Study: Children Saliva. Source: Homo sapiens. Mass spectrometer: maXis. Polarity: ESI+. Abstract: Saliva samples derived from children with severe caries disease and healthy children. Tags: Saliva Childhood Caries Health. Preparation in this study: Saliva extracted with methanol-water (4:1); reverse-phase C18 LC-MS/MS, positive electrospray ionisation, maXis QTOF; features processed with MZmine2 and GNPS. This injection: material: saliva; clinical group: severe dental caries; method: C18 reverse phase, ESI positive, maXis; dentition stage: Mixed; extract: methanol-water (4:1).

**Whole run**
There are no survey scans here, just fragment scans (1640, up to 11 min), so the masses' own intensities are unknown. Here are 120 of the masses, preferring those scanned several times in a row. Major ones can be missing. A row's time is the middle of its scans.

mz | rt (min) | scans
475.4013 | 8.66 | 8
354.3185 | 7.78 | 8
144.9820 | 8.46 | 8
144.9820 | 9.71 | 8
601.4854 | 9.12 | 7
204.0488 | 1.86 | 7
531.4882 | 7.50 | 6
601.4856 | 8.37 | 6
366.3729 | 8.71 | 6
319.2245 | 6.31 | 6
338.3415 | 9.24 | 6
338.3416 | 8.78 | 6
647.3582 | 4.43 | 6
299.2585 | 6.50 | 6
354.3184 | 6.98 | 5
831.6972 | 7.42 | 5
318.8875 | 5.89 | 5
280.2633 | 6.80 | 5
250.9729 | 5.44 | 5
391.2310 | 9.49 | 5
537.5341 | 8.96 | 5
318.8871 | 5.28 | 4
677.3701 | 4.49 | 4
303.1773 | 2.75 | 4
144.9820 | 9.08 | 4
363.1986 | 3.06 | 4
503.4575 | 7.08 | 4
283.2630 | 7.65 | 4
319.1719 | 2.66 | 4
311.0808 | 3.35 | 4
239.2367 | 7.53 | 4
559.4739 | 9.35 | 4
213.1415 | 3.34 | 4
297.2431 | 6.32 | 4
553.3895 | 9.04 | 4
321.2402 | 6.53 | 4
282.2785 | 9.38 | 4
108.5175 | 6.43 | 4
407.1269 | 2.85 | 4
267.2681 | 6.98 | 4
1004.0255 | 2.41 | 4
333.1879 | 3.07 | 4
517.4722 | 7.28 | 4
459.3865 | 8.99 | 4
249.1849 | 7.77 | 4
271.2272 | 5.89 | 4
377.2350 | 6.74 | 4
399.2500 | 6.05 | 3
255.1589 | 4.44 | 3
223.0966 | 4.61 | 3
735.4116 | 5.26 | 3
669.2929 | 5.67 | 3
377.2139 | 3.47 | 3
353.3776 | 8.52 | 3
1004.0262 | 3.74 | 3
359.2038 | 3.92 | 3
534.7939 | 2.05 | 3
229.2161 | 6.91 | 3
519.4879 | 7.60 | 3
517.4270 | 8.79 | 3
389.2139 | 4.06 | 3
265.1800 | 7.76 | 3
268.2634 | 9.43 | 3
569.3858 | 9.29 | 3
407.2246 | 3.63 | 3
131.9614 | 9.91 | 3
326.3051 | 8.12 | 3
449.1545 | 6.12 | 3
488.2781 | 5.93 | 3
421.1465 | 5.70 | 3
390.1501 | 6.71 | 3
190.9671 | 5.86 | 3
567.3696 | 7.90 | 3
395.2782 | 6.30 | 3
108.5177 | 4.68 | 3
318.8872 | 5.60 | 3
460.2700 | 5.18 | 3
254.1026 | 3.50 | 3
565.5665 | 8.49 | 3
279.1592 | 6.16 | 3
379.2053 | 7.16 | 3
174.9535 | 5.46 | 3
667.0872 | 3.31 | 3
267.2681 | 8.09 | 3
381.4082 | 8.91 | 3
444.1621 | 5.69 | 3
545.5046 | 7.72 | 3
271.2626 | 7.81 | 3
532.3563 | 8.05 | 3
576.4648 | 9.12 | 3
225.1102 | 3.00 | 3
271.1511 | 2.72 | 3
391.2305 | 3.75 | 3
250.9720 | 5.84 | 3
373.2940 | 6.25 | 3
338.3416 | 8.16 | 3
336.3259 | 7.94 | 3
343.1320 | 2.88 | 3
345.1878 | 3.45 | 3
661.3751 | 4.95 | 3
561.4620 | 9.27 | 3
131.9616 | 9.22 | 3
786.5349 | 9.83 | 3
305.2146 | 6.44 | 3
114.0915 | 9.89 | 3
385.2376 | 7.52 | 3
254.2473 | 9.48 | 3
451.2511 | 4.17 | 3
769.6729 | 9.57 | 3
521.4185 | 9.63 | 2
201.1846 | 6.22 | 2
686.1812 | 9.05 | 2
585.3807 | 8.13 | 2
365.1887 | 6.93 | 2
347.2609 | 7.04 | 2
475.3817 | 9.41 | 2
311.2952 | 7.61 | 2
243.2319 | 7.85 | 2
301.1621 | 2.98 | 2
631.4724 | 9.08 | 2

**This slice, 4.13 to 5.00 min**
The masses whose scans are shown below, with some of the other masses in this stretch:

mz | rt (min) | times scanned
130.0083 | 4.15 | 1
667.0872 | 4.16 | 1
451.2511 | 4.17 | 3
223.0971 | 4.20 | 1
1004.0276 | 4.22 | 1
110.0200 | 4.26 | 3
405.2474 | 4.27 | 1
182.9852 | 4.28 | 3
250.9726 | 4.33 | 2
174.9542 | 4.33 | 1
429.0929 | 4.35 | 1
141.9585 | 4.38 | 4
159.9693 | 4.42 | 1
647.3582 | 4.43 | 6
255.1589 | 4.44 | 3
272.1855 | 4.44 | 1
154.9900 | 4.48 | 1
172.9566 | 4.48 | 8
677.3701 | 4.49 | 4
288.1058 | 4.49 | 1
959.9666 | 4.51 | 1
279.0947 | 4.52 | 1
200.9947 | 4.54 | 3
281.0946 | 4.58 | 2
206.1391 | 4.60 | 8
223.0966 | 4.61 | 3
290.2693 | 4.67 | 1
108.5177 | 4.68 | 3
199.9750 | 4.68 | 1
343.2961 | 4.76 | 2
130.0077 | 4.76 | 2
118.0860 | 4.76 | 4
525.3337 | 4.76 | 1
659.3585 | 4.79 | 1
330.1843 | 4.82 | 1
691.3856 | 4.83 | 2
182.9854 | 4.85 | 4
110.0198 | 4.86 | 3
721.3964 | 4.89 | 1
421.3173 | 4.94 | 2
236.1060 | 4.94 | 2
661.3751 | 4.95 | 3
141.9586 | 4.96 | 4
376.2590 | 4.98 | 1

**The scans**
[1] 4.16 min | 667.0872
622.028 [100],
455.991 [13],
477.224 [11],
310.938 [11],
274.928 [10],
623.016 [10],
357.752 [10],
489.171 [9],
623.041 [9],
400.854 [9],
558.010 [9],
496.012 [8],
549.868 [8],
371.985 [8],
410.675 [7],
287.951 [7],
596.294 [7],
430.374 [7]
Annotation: Neutral losses: C2H7N to 622.028. No formula scored well. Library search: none.

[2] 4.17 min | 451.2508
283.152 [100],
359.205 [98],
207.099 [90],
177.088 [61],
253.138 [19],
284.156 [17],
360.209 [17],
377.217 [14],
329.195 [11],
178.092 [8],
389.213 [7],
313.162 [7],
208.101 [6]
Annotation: Tentative composition C17H35N6O8+. (p = 0.57).
Fragment ions: 177.088 = C7H9N6+; 207.099 = C8H11N6O+; 313.162 = C11H25N2O8+ (loss of C6H10N4); 359.205 = C14H27N6O5+ (loss of C3H8O3); 389.213 = C15H29N6O6+ (loss of C2H6O2)
Chance of each structure for C17H34N6O8 [M+H]+: 17% COCOCN(COC)c1nc(N(COC)COC)nc(N(COC)COCOC)n1; 83% not listed

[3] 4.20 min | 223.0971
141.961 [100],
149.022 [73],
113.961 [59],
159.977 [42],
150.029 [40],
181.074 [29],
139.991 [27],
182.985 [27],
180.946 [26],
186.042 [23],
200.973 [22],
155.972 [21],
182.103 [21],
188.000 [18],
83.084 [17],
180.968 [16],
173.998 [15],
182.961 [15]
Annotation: The ion is C12H15O4+. This scan alone may not settle the call. Much of the strong signal is not assigned to this ion.

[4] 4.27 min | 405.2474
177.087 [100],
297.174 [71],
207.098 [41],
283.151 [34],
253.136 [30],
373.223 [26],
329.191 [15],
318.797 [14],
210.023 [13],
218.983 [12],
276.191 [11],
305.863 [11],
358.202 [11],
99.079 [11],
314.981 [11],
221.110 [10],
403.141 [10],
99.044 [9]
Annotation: Tentative composition C16H33N6O6+. This scan alone may not settle the call. (p = 0.73).
Fragment ions: 99.044 = C5H7O2+; 177.087 = C6H13N2O4+; 276.191 = C12H26N3O4+ (loss of C4H7N3O2); 283.151 = C13H21N3O4+•; 329.191 = C13H25N6O4+ (loss of C3H8O2)
Chance of each structure for C16H32N6O6 [M+H]+: 29% CCOCN(COC)c1nc(N(COC)COC)nc(N(COC)COC)n1; 71% not listed

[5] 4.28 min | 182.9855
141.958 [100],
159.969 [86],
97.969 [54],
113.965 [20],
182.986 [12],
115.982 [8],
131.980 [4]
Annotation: Likely inorganic or metal-containing ion. (p = 0.80)

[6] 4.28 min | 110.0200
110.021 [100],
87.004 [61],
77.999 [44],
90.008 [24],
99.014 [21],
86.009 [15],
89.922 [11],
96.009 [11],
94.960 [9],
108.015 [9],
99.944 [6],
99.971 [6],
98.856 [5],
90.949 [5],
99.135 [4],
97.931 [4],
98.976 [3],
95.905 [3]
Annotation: Likely inorganic or metal-containing ion. This scan alone may not settle the call. (p = 0.78)

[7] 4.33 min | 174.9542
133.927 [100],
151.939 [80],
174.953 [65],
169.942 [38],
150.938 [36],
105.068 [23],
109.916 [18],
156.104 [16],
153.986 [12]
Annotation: Likely inorganic or metal-containing ion. This scan alone may not settle the call. (p = 0.74)

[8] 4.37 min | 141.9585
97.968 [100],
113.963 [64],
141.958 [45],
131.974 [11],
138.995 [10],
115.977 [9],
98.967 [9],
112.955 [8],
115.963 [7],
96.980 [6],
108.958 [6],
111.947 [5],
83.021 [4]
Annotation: Likely inorganic or metal-containing ion. (p = 0.80)

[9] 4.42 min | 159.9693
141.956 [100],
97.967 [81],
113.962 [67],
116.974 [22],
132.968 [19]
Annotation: Likely inorganic or metal-containing ion. This scan alone may not settle the call. (p = 0.67)

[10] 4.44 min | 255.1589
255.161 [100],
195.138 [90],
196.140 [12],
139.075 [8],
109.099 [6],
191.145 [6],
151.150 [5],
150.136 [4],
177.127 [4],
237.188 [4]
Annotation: Ion C14H23O4+, likely [M+H]+ of C14H22O4; structure open. This scan alone may not settle the call. (p = 0.85).
Fragment ions: 139.075 = C8H11O2+ (loss of C6H12O2); 177.127 = C12H17O+ (loss of C2H6O3); 195.138 = C12H19O2+ (loss of C2H4O2); 255.161 = C14H23O4+ (precursor)

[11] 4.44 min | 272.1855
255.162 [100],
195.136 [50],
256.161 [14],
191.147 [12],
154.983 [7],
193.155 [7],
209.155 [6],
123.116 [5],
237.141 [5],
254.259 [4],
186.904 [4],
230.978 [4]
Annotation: Comes out with scan 10, and together they fit one molecule, C14H22O4, as [M+H]+ there and [M+NH4]+ here. The ion is then C14H26NO4+.

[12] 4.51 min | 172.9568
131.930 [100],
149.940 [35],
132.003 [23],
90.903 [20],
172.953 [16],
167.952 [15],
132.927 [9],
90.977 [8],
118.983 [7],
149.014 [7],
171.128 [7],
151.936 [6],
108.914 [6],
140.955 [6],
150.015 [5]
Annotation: Likely inorganic or metal-containing ion. (p = 0.80)

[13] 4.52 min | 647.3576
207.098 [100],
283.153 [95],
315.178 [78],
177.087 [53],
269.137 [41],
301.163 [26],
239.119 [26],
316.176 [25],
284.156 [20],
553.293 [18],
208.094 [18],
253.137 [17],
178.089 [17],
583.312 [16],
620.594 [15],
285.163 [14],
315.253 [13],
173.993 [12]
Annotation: [M+H]+ of C24H46N12O9; best candidate, uncertain: COCN(COC)c1nc(NCOCNc2nc(N(COC)COC)nc(N(COC)COC)n2)nc(N(COC)COC)n1. (p = 0.53).
Fragment ions: 177.087 = C6H13N2O4+; 239.119 = C15H15N2O+; 553.293 = C21H37N12O6+
Chance of each structure for C24H46N12O9 [M+H]+: 53% COCN(COC)c1nc(NCOCNc2nc(N(COC)COC)nc(N(COC)COC)n2)nc(N(COC)COC)n1; 47% not listed

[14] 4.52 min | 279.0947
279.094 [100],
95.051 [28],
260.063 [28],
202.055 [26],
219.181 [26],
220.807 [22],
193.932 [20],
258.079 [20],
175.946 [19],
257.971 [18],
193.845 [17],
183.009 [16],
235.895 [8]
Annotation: Tentative composition C18H16OP+. This scan alone may not settle the call. Much of the strong signal is not assigned to this ion.

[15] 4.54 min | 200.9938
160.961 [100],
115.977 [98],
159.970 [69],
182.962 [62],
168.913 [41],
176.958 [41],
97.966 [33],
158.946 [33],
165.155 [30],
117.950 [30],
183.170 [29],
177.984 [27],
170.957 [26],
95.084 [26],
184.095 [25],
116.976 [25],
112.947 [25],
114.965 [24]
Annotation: Neutral losses: C3H6 to 158.946. No formula scored well. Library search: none.

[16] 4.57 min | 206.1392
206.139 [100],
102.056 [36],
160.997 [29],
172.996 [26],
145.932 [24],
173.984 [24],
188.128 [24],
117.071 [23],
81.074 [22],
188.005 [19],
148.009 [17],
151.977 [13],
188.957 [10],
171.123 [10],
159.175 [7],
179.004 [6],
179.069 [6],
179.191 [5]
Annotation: Ion C9H20NO4+, likely [M+H]+ of C9H19NO4; structure open. Much of the strong signal is not assigned to this ion.

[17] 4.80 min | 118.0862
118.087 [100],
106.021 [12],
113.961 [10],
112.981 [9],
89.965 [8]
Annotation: Tentative composition C5H12NO2+.

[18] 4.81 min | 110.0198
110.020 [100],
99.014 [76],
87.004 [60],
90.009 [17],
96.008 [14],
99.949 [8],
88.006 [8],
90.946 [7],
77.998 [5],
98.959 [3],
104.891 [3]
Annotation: Likely inorganic or metal-containing ion. This scan alone may not settle the call. (p = 0.77)

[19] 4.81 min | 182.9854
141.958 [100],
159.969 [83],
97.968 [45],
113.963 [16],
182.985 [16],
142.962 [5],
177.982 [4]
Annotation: Likely inorganic or metal-containing ion. (p = 0.80)

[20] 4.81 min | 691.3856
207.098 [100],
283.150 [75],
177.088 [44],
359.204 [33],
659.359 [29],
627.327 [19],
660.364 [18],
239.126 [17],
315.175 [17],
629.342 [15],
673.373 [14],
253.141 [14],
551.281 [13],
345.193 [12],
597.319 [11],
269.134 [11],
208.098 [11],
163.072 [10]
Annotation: Ion C42H51N4O5+, likely [M+H]+ of C42H50N4O5; structure open. This scan alone may not settle the call. (p = 0.75).
Fragment ions: 163.072 = C5H11N2O4+; 207.098 = C7H15N2O5+; 208.098 = C11H14NO3+; 253.141 = C12H19N3O3+•; 269.134 = C21H17+; 315.175 = C23H23O+; 345.193 = C18H25N4O3+; 659.359 = C41H47N4O4+ (loss of CH4O); 660.364 = C41H48N4O4+•; 673.373 = C42H49N4O4+ (loss of H2O)
Chance of each structure for C42H50N4O5 [M+H]+: 21% CCC12CC3CC4(CN5CCC67C(=C(C(=O)OC)CC8(CCOC48)C56)Nc4ccccc47)CN4c5ccccc5C5(CCN(CC(O)C1O)C25)C34; 79% not listed

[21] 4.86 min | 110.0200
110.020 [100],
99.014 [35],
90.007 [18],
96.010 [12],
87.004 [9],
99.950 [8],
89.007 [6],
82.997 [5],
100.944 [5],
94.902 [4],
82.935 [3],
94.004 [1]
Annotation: Likely inorganic or metal-containing ion. This scan alone may not settle the call. (p = 0.80)

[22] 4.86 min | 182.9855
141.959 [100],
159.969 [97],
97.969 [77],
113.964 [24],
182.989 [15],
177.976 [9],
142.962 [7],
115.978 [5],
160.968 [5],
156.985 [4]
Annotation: Likely inorganic or metal-containing ion. (p = 0.80)

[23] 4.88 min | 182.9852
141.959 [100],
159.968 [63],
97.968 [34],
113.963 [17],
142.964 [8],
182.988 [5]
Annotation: Likely inorganic or metal-containing ion. (p = 0.80)

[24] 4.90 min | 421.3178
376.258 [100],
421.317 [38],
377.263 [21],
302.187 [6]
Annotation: Neutral losses: C2H7N to 376.258. Tentative formulas, best first: C23H41N4O3+, score 0.15. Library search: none.

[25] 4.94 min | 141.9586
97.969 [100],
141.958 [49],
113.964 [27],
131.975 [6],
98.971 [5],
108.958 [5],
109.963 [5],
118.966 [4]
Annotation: Likely inorganic or metal-containing ion. (p = 0.80)

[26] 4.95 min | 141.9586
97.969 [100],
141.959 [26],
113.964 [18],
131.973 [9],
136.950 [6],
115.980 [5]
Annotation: Likely inorganic or metal-containing ion. (p = 0.80)

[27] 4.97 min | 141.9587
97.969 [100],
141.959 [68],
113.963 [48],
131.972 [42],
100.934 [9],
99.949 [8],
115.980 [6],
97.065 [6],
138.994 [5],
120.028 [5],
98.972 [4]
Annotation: Likely inorganic or metal-containing ion. (p = 0.80)

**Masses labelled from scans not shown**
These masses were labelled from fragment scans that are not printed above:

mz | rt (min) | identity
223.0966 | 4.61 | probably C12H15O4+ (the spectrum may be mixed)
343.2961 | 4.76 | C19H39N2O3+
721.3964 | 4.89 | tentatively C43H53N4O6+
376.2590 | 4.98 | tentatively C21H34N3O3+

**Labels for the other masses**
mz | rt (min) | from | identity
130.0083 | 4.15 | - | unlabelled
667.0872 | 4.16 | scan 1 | unlabelled
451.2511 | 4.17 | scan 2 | tentatively C17H35N6O8+
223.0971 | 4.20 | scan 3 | probably C12H15O4+ (the spectrum may be mixed)
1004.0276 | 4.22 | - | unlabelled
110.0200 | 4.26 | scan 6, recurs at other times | probably an inorganic or metal-containing ion (perhaps background, or a peak's tail)
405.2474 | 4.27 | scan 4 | tentatively C16H33N6O6+
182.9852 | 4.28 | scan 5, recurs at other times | probably an inorganic or metal-containing ion (perhaps background, or a peak's tail)
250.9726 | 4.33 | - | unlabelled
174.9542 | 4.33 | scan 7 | probably an inorganic or metal-containing ion
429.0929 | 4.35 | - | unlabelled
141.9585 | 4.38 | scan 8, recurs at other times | probably an inorganic or metal-containing ion (perhaps background, or a peak's tail)
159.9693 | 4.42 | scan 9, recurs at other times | probably an inorganic or metal-containing ion (perhaps background, or a peak's tail)
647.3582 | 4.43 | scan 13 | tentatively COCN(COC)c1nc(NCOCNc2nc(N(COC)COC)nc(N(COC)COC)n2)nc(N(COC)COC)n1, C24H46N12O9 [M+H]+, usually a lab contaminant
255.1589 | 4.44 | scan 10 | probably C14H22O4 [M+H]+
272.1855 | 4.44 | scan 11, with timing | probably [M+NH4]+ of the molecule that gives 255.1589 (C14H22O4)
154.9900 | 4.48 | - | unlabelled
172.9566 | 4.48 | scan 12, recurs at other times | probably an inorganic or metal-containing ion (perhaps background, or a peak's tail)
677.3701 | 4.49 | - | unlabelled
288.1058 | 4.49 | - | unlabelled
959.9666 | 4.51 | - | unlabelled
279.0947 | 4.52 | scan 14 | tentatively C18H16OP+ (the spectrum may be mixed)
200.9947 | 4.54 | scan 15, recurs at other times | unlabelled (perhaps background, or a peak's tail)
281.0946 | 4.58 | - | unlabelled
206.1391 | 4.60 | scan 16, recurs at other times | probably C9H19NO4 [M+H]+ (the spectrum may be mixed) (perhaps background, or a peak's tail)
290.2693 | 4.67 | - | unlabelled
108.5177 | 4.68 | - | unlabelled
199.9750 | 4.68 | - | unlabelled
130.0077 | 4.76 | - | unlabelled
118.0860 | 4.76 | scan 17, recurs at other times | tentatively C5H12NO2+ (perhaps background, or a peak's tail)
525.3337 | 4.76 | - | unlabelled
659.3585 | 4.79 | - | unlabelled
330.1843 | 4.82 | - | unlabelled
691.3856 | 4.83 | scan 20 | probably C42H50N4O5 [M+H]+
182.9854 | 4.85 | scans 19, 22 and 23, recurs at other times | probably an inorganic or metal-containing ion (perhaps background, or a peak's tail)
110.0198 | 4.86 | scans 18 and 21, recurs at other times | probably an inorganic or metal-containing ion (perhaps background, or a peak's tail)
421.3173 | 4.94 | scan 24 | unlabelled
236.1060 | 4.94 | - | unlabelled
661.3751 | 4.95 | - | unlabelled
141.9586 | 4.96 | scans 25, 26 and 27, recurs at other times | probably an inorganic or metal-containing ion (perhaps background, or a peak's tail)

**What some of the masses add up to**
- At 4.44 min, 2 masses probably come from one molecule, C14H22O4: 255.1589 [M+H]+ and 272.1855 [M+NH4]+.